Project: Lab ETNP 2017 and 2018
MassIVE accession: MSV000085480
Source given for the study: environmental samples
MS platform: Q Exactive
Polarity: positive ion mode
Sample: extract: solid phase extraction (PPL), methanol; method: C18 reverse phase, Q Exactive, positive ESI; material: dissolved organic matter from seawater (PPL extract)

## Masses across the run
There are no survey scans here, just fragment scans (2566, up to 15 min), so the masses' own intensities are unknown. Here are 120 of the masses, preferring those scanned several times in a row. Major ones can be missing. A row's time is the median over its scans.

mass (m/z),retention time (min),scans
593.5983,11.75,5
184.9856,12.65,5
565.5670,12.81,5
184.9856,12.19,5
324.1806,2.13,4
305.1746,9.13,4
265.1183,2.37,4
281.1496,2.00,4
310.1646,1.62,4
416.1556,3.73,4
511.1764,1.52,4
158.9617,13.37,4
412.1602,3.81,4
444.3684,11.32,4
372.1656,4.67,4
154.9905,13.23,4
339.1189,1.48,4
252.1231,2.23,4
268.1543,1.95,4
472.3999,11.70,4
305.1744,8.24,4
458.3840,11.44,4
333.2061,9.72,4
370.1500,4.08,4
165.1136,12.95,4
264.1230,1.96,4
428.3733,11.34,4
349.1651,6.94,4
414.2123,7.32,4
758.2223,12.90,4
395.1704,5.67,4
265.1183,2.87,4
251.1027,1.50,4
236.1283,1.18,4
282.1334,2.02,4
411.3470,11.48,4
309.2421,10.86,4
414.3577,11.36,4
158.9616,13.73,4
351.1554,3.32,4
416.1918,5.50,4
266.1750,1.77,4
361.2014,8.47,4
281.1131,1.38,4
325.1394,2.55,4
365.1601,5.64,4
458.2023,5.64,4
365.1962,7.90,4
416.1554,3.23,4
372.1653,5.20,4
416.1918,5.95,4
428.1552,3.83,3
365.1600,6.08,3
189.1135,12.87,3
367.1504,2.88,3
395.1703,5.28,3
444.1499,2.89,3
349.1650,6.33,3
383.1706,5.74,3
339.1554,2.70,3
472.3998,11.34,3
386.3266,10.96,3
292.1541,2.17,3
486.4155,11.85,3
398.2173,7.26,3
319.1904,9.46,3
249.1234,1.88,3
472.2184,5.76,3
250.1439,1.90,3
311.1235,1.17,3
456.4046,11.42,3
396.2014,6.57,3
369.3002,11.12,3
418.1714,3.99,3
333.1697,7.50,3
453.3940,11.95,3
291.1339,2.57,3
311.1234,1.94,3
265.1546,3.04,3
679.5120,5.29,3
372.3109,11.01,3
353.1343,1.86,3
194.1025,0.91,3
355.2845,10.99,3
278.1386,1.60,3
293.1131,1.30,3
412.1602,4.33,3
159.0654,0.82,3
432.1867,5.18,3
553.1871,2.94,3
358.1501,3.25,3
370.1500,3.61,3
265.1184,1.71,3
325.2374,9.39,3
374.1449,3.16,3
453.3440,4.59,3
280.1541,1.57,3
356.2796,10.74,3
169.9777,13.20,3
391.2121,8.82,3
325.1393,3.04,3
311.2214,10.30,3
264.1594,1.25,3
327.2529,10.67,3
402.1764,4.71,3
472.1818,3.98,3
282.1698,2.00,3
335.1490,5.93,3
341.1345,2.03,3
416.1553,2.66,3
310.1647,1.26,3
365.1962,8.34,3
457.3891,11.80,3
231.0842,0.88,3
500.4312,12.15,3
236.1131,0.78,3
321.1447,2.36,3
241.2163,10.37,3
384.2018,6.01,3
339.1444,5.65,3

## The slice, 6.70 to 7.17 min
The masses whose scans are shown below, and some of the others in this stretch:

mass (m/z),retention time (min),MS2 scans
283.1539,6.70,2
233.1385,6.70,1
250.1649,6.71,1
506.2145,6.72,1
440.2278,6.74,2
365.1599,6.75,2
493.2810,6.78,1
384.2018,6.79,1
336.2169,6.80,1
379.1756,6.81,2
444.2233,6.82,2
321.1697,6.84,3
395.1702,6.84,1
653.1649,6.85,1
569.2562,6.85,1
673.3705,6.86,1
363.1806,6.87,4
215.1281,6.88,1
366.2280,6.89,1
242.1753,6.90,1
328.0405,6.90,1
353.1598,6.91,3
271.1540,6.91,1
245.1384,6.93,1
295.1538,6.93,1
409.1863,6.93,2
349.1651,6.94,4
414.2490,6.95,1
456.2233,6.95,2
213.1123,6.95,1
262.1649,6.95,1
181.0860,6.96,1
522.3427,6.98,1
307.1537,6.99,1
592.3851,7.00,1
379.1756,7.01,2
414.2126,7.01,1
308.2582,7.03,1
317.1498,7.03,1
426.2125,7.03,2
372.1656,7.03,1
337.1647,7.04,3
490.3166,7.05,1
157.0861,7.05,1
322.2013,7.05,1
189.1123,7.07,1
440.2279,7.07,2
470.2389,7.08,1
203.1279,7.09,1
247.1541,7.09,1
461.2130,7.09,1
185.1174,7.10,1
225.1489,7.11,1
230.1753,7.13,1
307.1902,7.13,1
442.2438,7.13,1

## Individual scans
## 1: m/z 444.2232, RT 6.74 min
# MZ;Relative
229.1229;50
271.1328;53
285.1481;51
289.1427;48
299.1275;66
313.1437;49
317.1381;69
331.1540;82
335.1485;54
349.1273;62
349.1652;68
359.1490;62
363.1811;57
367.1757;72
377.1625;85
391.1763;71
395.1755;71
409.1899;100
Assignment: Ion formula C21H34NO9+; adduct and structure open.
Fragment ions: 229.1229 C15H17O2+ | 285.1481 C18H21O3+ | 299.1275 C18H19O4+ | 313.1437 C19H21O4+ | 317.1381 C18H21O5+ | 331.1540 C19H23O5+ | 335.1485 C18H23O6+ | 349.1273 C18H21O7+ | 349.1652 C19H25O6+ | 359.1490 C20H23O6+ | 363.1811 C20H27O6+ | 367.1757 C19H27O7+ loss of C2H7NO2 | 391.1763 C21H27O7+ loss of 2 H2O + NH3

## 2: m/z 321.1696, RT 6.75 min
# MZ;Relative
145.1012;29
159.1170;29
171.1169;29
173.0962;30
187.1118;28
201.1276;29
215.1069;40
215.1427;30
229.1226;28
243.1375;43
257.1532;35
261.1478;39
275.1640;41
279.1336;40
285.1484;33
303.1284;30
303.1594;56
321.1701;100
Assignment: Ion formula C18H25O5+; adduct and structure open.
Fragment ions: 159.1170 C12H15+ | 171.1169 C13H15+ | 173.0962 C12H13O+ | 187.1118 C13H15O+ | 201.1276 C14H17O+ | 215.1069 C14H15O2+ | 215.1427 C15H19O+ | 229.1226 C15H17O2+ loss of C3H8O3 | 243.1375 C16H19O2+ loss of C2H6O3 | 257.1532 C17H21O2+ loss of CH2O2 + H2O | 261.1478 C16H21O3+ loss of C2H4O2 | 275.1640 C17H23O3+ loss of CH2O2 | 285.1484 C18H21O3+ loss of 2 H2O | 303.1594 C18H23O4+ loss of H2O | 321.1701 precursor

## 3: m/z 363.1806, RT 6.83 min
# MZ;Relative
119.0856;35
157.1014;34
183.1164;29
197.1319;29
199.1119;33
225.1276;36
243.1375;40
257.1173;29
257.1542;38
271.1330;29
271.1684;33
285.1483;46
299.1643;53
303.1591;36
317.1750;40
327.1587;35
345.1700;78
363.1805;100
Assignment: Ion formula C20H27O6+; adduct and structure open.
Fragment ions: 119.0856 C9H11+ | 157.1014 C12H13+ | 183.1164 C14H15+ | 197.1319 C15H17+ | 199.1119 C14H15O+ | 225.1276 C16H17O+ | 243.1375 C16H19O2+ | 257.1173 C16H17O3+ | 257.1542 C17H21O2+ | 271.1330 C17H19O3+ loss of C3H8O3 | 271.1684 C18H23O2+ loss of C2H4O4 | 285.1483 C18H21O3+ loss of C2H6O3 | 299.1643 C19H23O3+ loss of CH2O2 + H2O | 303.1591 C18H23O4+ loss of C2H4O2 | 317.1750 C19H25O4+ loss of CH2O2 | 327.1587 C20H23O4+ loss of 2 H2O | 345.1700 C20H25O5+ loss of H2O | 363.1805 precursor

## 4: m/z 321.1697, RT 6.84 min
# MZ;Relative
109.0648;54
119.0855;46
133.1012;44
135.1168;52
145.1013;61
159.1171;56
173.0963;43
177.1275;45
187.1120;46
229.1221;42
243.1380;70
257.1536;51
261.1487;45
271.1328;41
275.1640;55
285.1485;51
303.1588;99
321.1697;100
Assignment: Ion formula C18H25O5+; adduct and structure open.
Fragment ions: 109.0648 C7H9O+ | 119.0855 C9H11+ | 135.1168 C10H15+ | 159.1171 C12H15+ | 173.0963 C12H13O+ | 177.1275 C12H17O+ | 187.1120 C13H15O+ | 229.1221 C15H17O2+ loss of C3H8O3 | 243.1380 C16H19O2+ loss of C2H6O3 | 257.1536 C17H21O2+ loss of CH2O2 + H2O | 261.1487 C16H21O3+ loss of C2H4O2 | 271.1328 C17H19O3+ | 275.1640 C17H23O3+ loss of CH2O2 | 285.1485 C18H21O3+ loss of 2 H2O | 303.1588 C18H23O4+ loss of H2O | 321.1697 precursor

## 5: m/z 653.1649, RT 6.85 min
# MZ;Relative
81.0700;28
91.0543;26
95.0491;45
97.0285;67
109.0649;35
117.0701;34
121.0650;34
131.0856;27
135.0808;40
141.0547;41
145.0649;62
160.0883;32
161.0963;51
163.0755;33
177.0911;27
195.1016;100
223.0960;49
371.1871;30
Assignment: Low-mass fragments fit 141.0547 C7H9O3+, 135.0808 C9H11O+, 131.0856 C10H11+, 121.0650 C8H9O+, 117.0701 C9H9+, 109.0649 C7H9O+, 97.0285 C5H5O2+, 95.0491 C6H7O+, 91.0543 C7H7+, 81.0700 C6H9+. Ranked ion formulas (unconfirmed): C36H29O12+, score 0.41.

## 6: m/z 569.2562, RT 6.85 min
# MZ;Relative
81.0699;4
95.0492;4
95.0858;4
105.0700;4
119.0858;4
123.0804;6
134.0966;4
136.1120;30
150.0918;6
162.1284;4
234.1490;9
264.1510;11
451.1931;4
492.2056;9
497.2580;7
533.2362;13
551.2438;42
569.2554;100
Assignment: Tentative composition C36H33N4O3+.
Fragment ions: 81.0699 C6H9+ | 95.0492 C6H7O+ | 95.0858 C7H11+ | 105.0700 C8H9+ | 119.0858 C9H11+ | 123.0804 C8H11O+ | 134.0966 C9H12N+ | 136.1120 C9H14N+ | 150.0918 C9H12NO+ | 162.1284 C11H16N+ | 234.1490 C14H20NO2+ | 264.1510 C19H20O+• | 492.2056 C34H26N3O+ loss of C2H7NO2 | 497.2580 C35H33N2O+ loss of CN2O2 | 551.2438 C36H31N4O2+ loss of H2O | 569.2554 precursor

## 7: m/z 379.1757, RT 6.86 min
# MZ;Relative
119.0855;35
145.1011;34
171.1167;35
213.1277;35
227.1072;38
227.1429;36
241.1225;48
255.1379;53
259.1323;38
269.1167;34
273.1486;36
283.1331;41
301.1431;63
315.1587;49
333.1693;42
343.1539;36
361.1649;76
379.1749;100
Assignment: Ion formula C20H27O7+; adduct and structure open.
Fragment ions: 119.0855 C9H11+ | 171.1167 C13H15+ | 213.1277 C15H17O+ | 227.1072 C15H15O2+ | 227.1429 C16H19O+ | 241.1225 C16H17O2+ | 255.1379 C17H19O2+ | 259.1323 C16H19O3+ | 269.1167 C17H17O3+ | 273.1486 C17H21O3+ | 283.1331 C18H19O3+ | 301.1431 C18H21O4+ loss of C2H6O3 | 315.1587 C19H23O4+ loss of CH2O2 + H2O | 333.1693 C19H25O5+ loss of CH2O2 | 343.1539 C20H23O5+ loss of 2 H2O | 361.1649 C20H25O6+ loss of H2O | 379.1749 precursor

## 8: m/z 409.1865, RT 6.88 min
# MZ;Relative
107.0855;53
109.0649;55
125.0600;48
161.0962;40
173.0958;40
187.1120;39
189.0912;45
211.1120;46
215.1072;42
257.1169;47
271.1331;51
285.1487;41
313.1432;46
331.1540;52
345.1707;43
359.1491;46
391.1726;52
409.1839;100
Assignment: Likely formula C21H28O8 ([M+H]+, ion C21H29O8+).
Fragment ions: 107.0855 C8H11+ | 109.0649 C7H9O+ | 125.0600 C7H9O2+ | 161.0962 C11H13O+ | 173.0958 C12H13O+ | 187.1120 C13H15O+ | 189.0912 C12H13O2+ | 211.1120 C15H15O+ | 215.1072 C14H15O2+ | 257.1169 C16H17O3+ | 271.1331 C17H19O3+ | 285.1487 C18H21O3+ | 313.1432 C19H21O4+ | 331.1540 C19H23O5+ loss of C2H6O3 | 345.1707 C20H25O5+ loss of CH2O2 + H2O | 359.1491 C20H23O6+ | 409.1839 precursor

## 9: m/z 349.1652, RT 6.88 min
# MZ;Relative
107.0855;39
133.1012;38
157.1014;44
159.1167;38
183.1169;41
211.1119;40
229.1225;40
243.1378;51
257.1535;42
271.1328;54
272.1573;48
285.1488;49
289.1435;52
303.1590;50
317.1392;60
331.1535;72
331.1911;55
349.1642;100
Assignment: Ion formula C19H25O6+; adduct and structure open.
Fragment ions: 107.0855 C8H11+ | 157.1014 C12H13+ | 159.1167 C12H15+ | 183.1169 C14H15+ | 211.1119 C15H15O+ | 229.1225 C15H17O2+ | 243.1378 C16H19O2+ | 257.1535 C17H21O2+ loss of C2H4O4 | 271.1328 C17H19O3+ loss of C2H6O3 | 285.1488 C18H21O3+ loss of CH2O2 + H2O | 289.1435 C17H21O4+ loss of C2H4O2 | 303.1590 C18H23O4+ loss of CH2O2 | 317.1392 C18H21O5+ loss of CH4O | 331.1535 C19H23O5+ loss of H2O | 349.1642 precursor

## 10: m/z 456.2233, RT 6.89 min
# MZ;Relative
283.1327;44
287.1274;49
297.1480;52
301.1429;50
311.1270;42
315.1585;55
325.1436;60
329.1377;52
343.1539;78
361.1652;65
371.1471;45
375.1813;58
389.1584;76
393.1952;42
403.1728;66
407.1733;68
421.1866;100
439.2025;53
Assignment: Likely formula C22H30O9 ([M+NH4]+, ion C22H34NO9+).
Fragment ions: 297.1480 C19H21O3+ | 311.1270 C19H19O4+ | 315.1585 C19H23O4+ | 325.1436 C20H21O4+ | 329.1377 C19H21O5+ | 343.1539 C20H23O5+ | 361.1652 C20H25O6+ | 375.1813 C21H27O6+ | 389.1584 C21H25O7+ | 421.1866 C22H29O8+ loss of H2O + NH3

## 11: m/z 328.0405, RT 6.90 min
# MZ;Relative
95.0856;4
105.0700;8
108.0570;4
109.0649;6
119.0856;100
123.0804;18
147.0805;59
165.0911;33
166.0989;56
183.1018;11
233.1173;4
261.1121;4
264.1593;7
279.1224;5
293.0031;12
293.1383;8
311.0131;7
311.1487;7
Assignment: Mass differences fit H2O + NH3 to 293.0031. Low-mass fragments fit 123.0804 C8H11O+, 119.0856 C9H11+, 109.0649 C7H9O+, 105.0700 C8H9+. Ranked ion formulas (unconfirmed): C14H15ClNO4S+, score 0.38.

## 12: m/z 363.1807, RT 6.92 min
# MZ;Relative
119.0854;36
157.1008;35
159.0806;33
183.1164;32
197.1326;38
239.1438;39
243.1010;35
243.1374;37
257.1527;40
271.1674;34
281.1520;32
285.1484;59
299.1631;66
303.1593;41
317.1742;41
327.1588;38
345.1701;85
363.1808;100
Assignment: Ion formula C20H27O6+; adduct and structure open.
Fragment ions: 119.0854 C9H11+ | 157.1008 C12H13+ | 159.0806 C11H11O+ | 183.1164 C14H15+ | 197.1326 C15H17+ | 239.1438 C17H19O+ | 243.1010 C15H15O3+ | 243.1374 C16H19O2+ | 257.1527 C17H21O2+ | 285.1484 C18H21O3+ loss of C2H6O3 | 299.1631 C19H23O3+ loss of CH2O2 + H2O | 303.1593 C18H23O4+ loss of C2H4O2 | 317.1742 C19H25O4+ loss of CH2O2 | 327.1588 C20H23O4+ loss of 2 H2O | 345.1701 C20H25O5+ loss of H2O | 363.1808 precursor

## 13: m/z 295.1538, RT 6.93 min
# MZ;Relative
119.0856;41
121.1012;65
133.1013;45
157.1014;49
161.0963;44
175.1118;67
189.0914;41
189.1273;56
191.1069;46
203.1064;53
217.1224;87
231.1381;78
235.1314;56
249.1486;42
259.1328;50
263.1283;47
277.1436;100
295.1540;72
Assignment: Likely formula C16H22O5 ([M+H]+, ion C16H23O5+).
Fragment ions: 119.0856 C9H11+ | 121.1012 C9H13+ | 157.1014 C12H13+ | 161.0963 C11H13O+ | 175.1118 C12H15O+ | 189.0914 C12H13O2+ | 189.1273 C13H17O+ | 191.1069 C12H15O2+ | 203.1064 C13H15O2+ loss of C3H8O3 | 217.1224 C14H17O2+ loss of C2H6O3 | 231.1381 C15H19O2+ loss of CH2O2 + H2O | 249.1486 C15H21O3+ loss of CH2O2 | 259.1328 C16H19O3+ loss of 2 H2O | 263.1283 C15H19O4+ loss of CH4O | 277.1436 C16H21O4+ loss of H2O | 295.1540 precursor

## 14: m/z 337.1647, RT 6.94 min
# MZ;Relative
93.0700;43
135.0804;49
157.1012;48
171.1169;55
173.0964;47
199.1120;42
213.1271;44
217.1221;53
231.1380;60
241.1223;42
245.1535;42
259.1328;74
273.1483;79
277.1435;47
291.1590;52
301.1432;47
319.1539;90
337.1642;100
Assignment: Likely formula C18H24O6 ([M+H]+, ion C18H25O6+).
Fragment ions: 93.0700 C7H9+ | 135.0804 C9H11O+ | 157.1012 C12H13+ | 171.1169 C13H15+ | 173.0964 C12H13O+ | 199.1120 C14H15O+ | 213.1271 C15H17O+ | 217.1221 C14H17O2+ | 231.1380 C15H19O2+ | 241.1223 C16H17O2+ | 245.1535 C16H21O2+ loss of C2H4O4 | 259.1328 C16H19O3+ loss of C2H6O3 | 273.1483 C17H21O3+ loss of CH2O2 + H2O | 277.1435 C16H21O4+ loss of C2H4O2 | 291.1590 C17H23O4+ loss of CH2O2 | 301.1432 C18H21O4+ loss of 2 H2O | 319.1539 C18H23O5+ loss of H2O | 337.1642 precursor

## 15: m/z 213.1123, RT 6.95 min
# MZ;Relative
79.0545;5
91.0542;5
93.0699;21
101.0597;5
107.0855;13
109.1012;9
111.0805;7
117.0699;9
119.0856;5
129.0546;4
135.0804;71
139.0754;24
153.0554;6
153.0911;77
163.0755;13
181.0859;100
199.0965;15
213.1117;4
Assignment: Ion formula C11H17O4+; adduct and structure open.
Fragment ions: 79.0545 C6H7+ | 91.0542 C7H7+ | 93.0699 C7H9+ | 101.0597 C5H9O2+ | 107.0855 C8H11+ | 109.1012 C8H13+ | 111.0805 C7H11O+ | 117.0699 C9H9+ | 119.0856 C9H11+ loss of C2H6O4 | 129.0546 C6H9O3+ loss of C5H8O | 135.0804 C9H11O+ loss of C2H6O3 | 139.0754 C8H11O2+ loss of C3H6O2 | 153.0554 C8H9O3+ loss of C3H8O | 153.0911 C9H13O2+ loss of C2H4O2 | 163.0755 C10H11O2+ | 181.0859 C10H13O3+ loss of CH4O | 199.0965 C10H15O4+ loss of CH2 | 213.1117 precursor

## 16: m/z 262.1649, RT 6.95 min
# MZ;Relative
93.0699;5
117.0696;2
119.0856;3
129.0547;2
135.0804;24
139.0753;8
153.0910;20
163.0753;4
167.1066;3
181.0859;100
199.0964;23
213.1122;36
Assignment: Likely formula C12H20O5 ([M+NH4]+, ion C12H24NO5+).
Fragment ions: 93.0699 C7H9+ | 135.0804 C9H11O+ | 139.0753 C8H11O2+ | 153.0910 C9H13O2+ | 163.0753 C10H11O2+ | 181.0859 C10H13O3+ | 199.0964 C10H15O4+ | 213.1122 C11H17O4+

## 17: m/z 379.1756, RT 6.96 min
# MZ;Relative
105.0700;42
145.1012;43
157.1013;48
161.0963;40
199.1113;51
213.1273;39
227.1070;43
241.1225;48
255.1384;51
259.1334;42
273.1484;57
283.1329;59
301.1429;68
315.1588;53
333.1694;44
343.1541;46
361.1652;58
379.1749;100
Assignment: Ion formula C20H27O7+; adduct and structure open.
Fragment ions: 105.0700 C8H9+ | 157.1013 C12H13+ | 161.0963 C11H13O+ | 199.1113 C14H15O+ | 213.1273 C15H17O+ | 227.1070 C15H15O2+ | 241.1225 C16H17O2+ | 255.1384 C17H19O2+ | 259.1334 C16H19O3+ | 273.1484 C17H21O3+ | 283.1329 C18H19O3+ | 301.1429 C18H21O4+ loss of C2H6O3 | 315.1588 C19H23O4+ loss of CH2O2 + H2O | 333.1694 C19H25O5+ loss of CH2O2 | 343.1541 C20H23O5+ loss of 2 H2O | 361.1652 C20H25O6+ loss of H2O | 379.1749 precursor

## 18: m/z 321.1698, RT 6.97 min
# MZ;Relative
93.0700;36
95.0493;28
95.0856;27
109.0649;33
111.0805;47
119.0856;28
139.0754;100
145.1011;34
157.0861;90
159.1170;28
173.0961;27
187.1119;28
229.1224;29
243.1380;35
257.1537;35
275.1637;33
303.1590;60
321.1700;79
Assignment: Ion formula C18H25O5+; adduct and structure open.
Fragment ions: 93.0700 C7H9+ | 95.0493 C6H7O+ | 95.0856 C7H11+ | 109.0649 C7H9O+ | 111.0805 C7H11O+ | 119.0856 C9H11+ | 139.0754 C8H11O2+ | 157.0861 C8H13O3+ | 159.1170 C12H15+ | 173.0961 C12H13O+ | 187.1119 C13H15O+ | 229.1224 C15H17O2+ loss of C3H8O3 | 243.1380 C16H19O2+ loss of C2H6O3 | 257.1537 C17H21O2+ loss of CH2O2 + H2O | 275.1637 C17H23O3+ loss of CH2O2 | 303.1590 C18H23O4+ loss of H2O | 321.1700 precursor

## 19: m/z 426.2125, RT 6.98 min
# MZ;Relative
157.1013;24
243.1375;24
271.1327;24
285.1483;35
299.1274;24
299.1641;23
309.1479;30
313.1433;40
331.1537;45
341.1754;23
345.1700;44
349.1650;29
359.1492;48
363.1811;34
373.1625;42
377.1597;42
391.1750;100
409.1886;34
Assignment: Likely formula C21H28O8 ([M+NH4]+, ion C21H32NO8+).
Fragment ions: 157.1013 C12H13+ | 243.1375 C16H19O2+ | 285.1483 C18H21O3+ | 299.1274 C18H19O4+ | 299.1641 C19H23O3+ | 309.1479 C20H21O3+ | 313.1433 C19H21O4+ | 331.1537 C19H23O5+ | 345.1700 C20H25O5+ | 349.1650 C19H25O6+ loss of C2H7NO2 | 359.1492 C20H23O6+ | 363.1811 C20H27O6+ loss of CH5NO2 | 377.1597 C20H25O7+ | 391.1750 C21H27O7+ loss of H2O + NH3

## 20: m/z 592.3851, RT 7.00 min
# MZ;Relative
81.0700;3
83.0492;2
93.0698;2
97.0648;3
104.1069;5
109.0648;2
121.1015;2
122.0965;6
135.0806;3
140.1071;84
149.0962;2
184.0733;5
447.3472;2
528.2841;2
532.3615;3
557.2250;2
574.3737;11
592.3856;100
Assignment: Tentative composition C33H54NO8+. A better scan would help confirm this.
Fragment ions: 104.1069 C5H14NO+ | 122.0965 C8H12N+ | 140.1071 C8H14NO+ | 574.3737 C33H52NO7+ loss of H2O | 592.3856 precursor

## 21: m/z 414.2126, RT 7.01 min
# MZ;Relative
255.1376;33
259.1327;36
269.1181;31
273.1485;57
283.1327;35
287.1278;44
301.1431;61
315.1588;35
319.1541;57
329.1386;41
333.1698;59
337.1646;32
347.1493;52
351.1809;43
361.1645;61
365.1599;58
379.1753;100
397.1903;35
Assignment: Likely formula C20H28O8 ([M+NH4]+, ion C20H32NO8+).
Fragment ions: 255.1376 C17H19O2+ | 269.1181 C17H17O3+ | 273.1485 C17H21O3+ | 283.1327 C18H19O3+ | 287.1278 C17H19O4+ | 301.1431 C18H21O4+ | 315.1588 C19H23O4+ | 319.1541 C18H23O5+ | 329.1386 C19H21O5+ | 333.1698 C19H25O5+ | 337.1646 C18H25O6+ loss of C2H7NO2 | 347.1493 C19H23O6+ | 351.1809 C19H27O6+ loss of CH5NO2 | 361.1645 C20H25O6+ loss of 2 H2O + NH3 | 365.1599 C19H25O7+ | 379.1753 C20H27O7+ loss of H2O + NH3

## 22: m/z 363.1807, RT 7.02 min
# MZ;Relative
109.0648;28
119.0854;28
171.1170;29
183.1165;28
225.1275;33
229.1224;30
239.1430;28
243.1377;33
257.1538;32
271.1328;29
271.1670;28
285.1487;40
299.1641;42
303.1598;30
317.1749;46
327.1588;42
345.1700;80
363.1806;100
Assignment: Ion formula C20H27O6+; adduct and structure open.
Fragment ions: 109.0648 C7H9O+ | 119.0854 C9H11+ | 171.1170 C13H15+ | 183.1165 C14H15+ | 225.1275 C16H17O+ | 229.1224 C15H17O2+ | 239.1430 C17H19O+ | 243.1377 C16H19O2+ | 257.1538 C17H21O2+ | 271.1328 C17H19O3+ loss of C3H8O3 | 285.1487 C18H21O3+ loss of C2H6O3 | 299.1641 C19H23O3+ loss of CH2O2 + H2O | 303.1598 C18H23O4+ loss of C2H4O2 | 317.1749 C19H25O4+ loss of CH2O2 | 327.1588 C20H23O4+ loss of 2 H2O | 345.1700 C20H25O5+ loss of H2O | 363.1806 precursor

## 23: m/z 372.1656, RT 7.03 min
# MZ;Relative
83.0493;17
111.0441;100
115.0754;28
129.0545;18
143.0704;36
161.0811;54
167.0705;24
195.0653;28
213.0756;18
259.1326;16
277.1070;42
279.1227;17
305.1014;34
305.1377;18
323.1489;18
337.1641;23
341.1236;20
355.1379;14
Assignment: Tentative composition C17H26NO8+.
Fragment ions: 83.0493 C5H7O+ | 111.0441 C6H7O2+ | 115.0754 C6H11O2+ | 129.0545 C6H9O3+ | 143.0704 C7H11O3+ | 161.0811 C7H13O4+ | 167.0705 C9H11O3+ | 195.0653 C10H11O4+ | 213.0756 C10H13O5+ | 259.1326 C16H19O3+ | 277.1070 C15H17O5+ | 279.1227 C15H19O5+ loss of C2H7NO3 | 305.1014 C16H17O6+ | 341.1236 C16H21O8+ loss of CH5N | 355.1379 C17H23O8+ loss of NH3

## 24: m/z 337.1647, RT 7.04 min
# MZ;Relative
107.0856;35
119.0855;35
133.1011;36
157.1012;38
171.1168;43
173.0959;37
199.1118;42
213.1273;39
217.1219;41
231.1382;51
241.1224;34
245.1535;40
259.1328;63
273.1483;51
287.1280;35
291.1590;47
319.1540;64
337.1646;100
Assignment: Ion formula C18H25O6+; adduct and structure open.
Fragment ions: 107.0856 C8H11+ | 119.0855 C9H11+ | 157.1012 C12H13+ | 171.1168 C13H15+ | 173.0959 C12H13O+ | 199.1118 C14H15O+ | 213.1273 C15H17O+ | 217.1219 C14H17O2+ | 231.1382 C15H19O2+ | 241.1224 C16H17O2+ | 245.1535 C16H21O2+ loss of C2H4O4 | 259.1328 C16H19O3+ loss of C2H6O3 | 273.1483 C17H21O3+ loss of CH2O2 + H2O | 287.1280 C17H19O4+ | 291.1590 C17H23O4+ loss of CH2O2 | 319.1540 C18H23O5+ loss of H2O | 337.1646 precursor

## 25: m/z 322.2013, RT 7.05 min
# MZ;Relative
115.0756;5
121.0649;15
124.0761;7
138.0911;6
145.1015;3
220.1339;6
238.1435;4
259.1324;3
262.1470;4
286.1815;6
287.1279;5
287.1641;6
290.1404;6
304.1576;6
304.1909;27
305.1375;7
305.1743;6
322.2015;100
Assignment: Ion formula C18H28NO4+; adduct and structure open.
Fragment ions: 115.0756 C6H11O2+ | 121.0649 C8H9O+ | 124.0761 C7H10NO+ | 138.0911 C8H12NO+ | 220.1339 C13H18NO2+ | 238.1435 C13H20NO3+ loss of C5H8O | 259.1324 C16H19O3+ | 286.1815 C18H24NO2+ loss of 2 H2O | 287.1641 C18H23O3+ loss of H2O + NH3 | 304.1909 C18H26NO3+ loss of H2O | 305.1743 C18H25O4+ loss of NH3 | 322.2015 precursor

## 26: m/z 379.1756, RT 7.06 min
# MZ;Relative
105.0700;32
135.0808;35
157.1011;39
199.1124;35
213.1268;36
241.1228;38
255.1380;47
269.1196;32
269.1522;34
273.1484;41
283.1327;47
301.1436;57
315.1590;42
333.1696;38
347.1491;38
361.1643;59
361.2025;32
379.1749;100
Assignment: Ion formula C20H27O7+; adduct and structure open.
Fragment ions: 105.0700 C8H9+ | 135.0808 C9H11O+ | 157.1011 C12H13+ | 199.1124 C14H15O+ | 213.1268 C15H17O+ | 241.1228 C16H17O2+ | 255.1380 C17H19O2+ | 273.1484 C17H21O3+ | 283.1327 C18H19O3+ | 301.1436 C18H21O4+ loss of C2H6O3 | 315.1590 C19H23O4+ loss of CH2O2 + H2O | 333.1696 C19H25O5+ loss of CH2O2 | 347.1491 C19H23O6+ loss of CH4O | 361.1643 C20H25O6+ loss of H2O | 379.1749 precursor

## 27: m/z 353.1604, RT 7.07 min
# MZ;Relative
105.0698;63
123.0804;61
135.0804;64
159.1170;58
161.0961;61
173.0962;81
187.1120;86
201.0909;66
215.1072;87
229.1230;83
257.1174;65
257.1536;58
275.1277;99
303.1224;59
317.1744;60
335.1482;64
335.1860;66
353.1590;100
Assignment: Likely formula C18H24O7 ([M+H]+, ion C18H25O7+).
Fragment ions: 105.0698 C8H9+ | 123.0804 C8H11O+ | 135.0804 C9H11O+ | 159.1170 C12H15+ | 161.0961 C11H13O+ | 173.0962 C12H13O+ | 187.1120 C13H15O+ | 201.0909 C13H13O2+ | 215.1072 C14H15O2+ | 229.1230 C15H17O2+ | 257.1174 C16H17O3+ | 257.1536 C17H21O2+ loss of CH4O5 | 275.1277 C16H19O4+ loss of C2H6O3 | 303.1224 C17H19O5+ | 335.1482 C18H23O6+ loss of H2O | 353.1590 precursor

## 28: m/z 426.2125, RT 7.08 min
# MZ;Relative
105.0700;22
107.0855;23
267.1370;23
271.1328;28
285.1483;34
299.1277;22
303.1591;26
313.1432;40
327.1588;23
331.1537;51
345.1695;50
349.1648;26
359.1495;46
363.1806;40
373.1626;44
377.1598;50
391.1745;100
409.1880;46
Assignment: Likely formula C21H28O8 ([M+NH4]+, ion C21H32NO8+).
Fragment ions: 105.0700 C8H9+ | 107.0855 C8H11+ | 267.1370 C18H19O2+ | 285.1483 C18H21O3+ | 299.1277 C18H19O4+ | 303.1591 C18H23O4+ | 313.1432 C19H21O4+ | 327.1588 C20H23O4+ | 331.1537 C19H23O5+ | 345.1695 C20H25O5+ | 349.1648 C19H25O6+ loss of C2H7NO2 | 359.1495 C20H23O6+ | 363.1806 C20H27O6+ loss of CH5NO2 | 377.1598 C20H25O7+ | 391.1745 C21H27O7+ loss of H2O + NH3

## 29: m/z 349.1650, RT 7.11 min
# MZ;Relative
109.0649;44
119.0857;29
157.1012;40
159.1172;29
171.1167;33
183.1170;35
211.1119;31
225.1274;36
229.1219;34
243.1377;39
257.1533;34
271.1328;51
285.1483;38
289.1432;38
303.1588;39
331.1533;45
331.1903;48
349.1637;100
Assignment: Ion formula C19H25O6+; adduct and structure open.
Fragment ions: 109.0649 C7H9O+ | 119.0857 C9H11+ | 157.1012 C12H13+ | 159.1172 C12H15+ | 171.1167 C13H15+ | 183.1170 C14H15+ | 211.1119 C15H15O+ | 225.1274 C16H17O+ | 229.1219 C15H17O2+ | 243.1377 C16H19O2+ | 257.1533 C17H21O2+ loss of C2H4O4 | 271.1328 C17H19O3+ loss of C2H6O3 | 285.1483 C18H21O3+ loss of CH2O2 + H2O | 289.1432 C17H21O4+ loss of C2H4O2 | 303.1588 C18H23O4+ loss of CH2O2 | 331.1533 C19H23O5+ loss of H2O | 349.1637 precursor

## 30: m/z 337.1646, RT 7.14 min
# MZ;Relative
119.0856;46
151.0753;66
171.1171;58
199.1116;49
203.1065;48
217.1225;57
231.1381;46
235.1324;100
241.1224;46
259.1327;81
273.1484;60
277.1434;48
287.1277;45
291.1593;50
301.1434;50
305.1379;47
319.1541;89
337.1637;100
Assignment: Ion formula C18H25O6+; adduct and structure open.
Fragment ions: 119.0856 C9H11+ | 151.0753 C9H11O2+ | 171.1171 C13H15+ | 199.1116 C14H15O+ | 203.1065 C13H15O2+ | 217.1225 C14H17O2+ | 231.1381 C15H19O2+ | 235.1324 C14H19O3+ | 241.1224 C16H17O2+ | 259.1327 C16H19O3+ loss of C2H6O3 | 273.1484 C17H21O3+ loss of CH2O2 + H2O | 277.1434 C16H21O4+ loss of C2H4O2 | 287.1277 C17H19O4+ | 291.1593 C17H23O4+ loss of CH2O2 | 301.1434 C18H21O4+ loss of 2 H2O | 305.1379 C17H21O5+ loss of CH4O | 319.1541 C18H23O5+ loss of H2O | 337.1637 precursor

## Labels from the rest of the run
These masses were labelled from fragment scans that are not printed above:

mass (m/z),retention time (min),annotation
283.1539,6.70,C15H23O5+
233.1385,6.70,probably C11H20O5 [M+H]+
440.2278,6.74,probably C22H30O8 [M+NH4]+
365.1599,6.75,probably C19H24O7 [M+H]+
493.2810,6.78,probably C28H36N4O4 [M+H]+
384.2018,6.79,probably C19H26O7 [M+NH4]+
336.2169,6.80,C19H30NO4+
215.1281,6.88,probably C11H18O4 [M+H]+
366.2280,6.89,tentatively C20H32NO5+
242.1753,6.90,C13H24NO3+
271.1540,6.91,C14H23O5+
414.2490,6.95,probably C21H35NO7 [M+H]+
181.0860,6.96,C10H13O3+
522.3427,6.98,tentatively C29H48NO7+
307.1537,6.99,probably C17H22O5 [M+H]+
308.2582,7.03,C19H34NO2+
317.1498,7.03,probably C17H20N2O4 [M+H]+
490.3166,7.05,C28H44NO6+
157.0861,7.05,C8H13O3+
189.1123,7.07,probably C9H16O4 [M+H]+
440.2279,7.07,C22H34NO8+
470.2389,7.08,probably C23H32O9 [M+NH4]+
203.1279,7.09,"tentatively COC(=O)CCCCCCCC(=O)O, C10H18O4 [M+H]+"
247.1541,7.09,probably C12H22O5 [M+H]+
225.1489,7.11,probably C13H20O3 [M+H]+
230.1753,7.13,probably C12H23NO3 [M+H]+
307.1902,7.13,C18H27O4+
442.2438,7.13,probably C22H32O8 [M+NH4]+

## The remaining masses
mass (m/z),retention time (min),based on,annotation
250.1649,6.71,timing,probably [M+NH4]+ of the molecule that gives 233.1385 (C11H20O5)
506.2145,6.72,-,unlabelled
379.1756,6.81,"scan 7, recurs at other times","C20H27O7+ (perhaps background, or a peak's tail)"
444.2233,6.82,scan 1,C21H34NO9+
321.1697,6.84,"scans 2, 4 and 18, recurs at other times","C18H25O5+ (perhaps background, or a peak's tail)"
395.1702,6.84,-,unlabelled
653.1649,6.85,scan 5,unlabelled
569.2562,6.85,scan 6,tentatively C36H33N4O3+
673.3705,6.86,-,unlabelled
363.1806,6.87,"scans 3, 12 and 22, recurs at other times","C20H27O6+ (perhaps background, or a peak's tail)"
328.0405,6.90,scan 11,unlabelled
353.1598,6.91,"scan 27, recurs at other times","probably C18H24O7 [M+H]+ (perhaps background, or a peak's tail)"
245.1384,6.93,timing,probably [M+H]+ of the molecule that gives 262.1649 (C12H20O5)
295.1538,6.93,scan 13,probably C16H22O5 [M+H]+
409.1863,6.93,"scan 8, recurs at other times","probably C21H28O8 [M+H]+ (perhaps background, or a peak's tail)"
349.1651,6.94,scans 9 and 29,C19H25O6+
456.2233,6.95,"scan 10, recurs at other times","probably C22H30O9 [M+NH4]+ (perhaps background, or a peak's tail)"
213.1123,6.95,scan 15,C11H17O4+
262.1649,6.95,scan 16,probably C12H20O5 [M+NH4]+
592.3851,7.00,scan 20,tentatively C33H54NO8+
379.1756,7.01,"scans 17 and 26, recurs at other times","C20H27O7+ (perhaps background, or a peak's tail)"
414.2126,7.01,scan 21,probably C20H28O8 [M+NH4]+
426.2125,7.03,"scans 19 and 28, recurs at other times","probably C21H28O8 [M+NH4]+ (perhaps background, or a peak's tail)"
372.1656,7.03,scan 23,tentatively C17H26NO8+
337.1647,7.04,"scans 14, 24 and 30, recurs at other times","probably C18H24O6 [M+H]+ (perhaps background, or a peak's tail)"
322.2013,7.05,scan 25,C18H28NO4+
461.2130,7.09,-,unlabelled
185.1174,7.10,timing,probably [M+H-H2O]+ of the molecule that gives 203.1279 (tentatively COC(=O)CCCCCCCC(=O)O)

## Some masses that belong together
- At 6.70 min, 2 masses probably come from one molecule, C11H20O5: 233.1385 [M+H]+ and 250.1649 [M+NH4]+.
- At 6.95 min, 2 masses probably come from one molecule, C12H20O5: 262.1649 [M+NH4]+ and 245.1384 [M+H]+.
- At 7.09 min, 2 masses probably come from one molecule, tentatively COC(=O)CCCCCCCC(=O)O (C10H18O4): 203.1279 [M+H]+ and 185.1174 [M+H-H2O]+.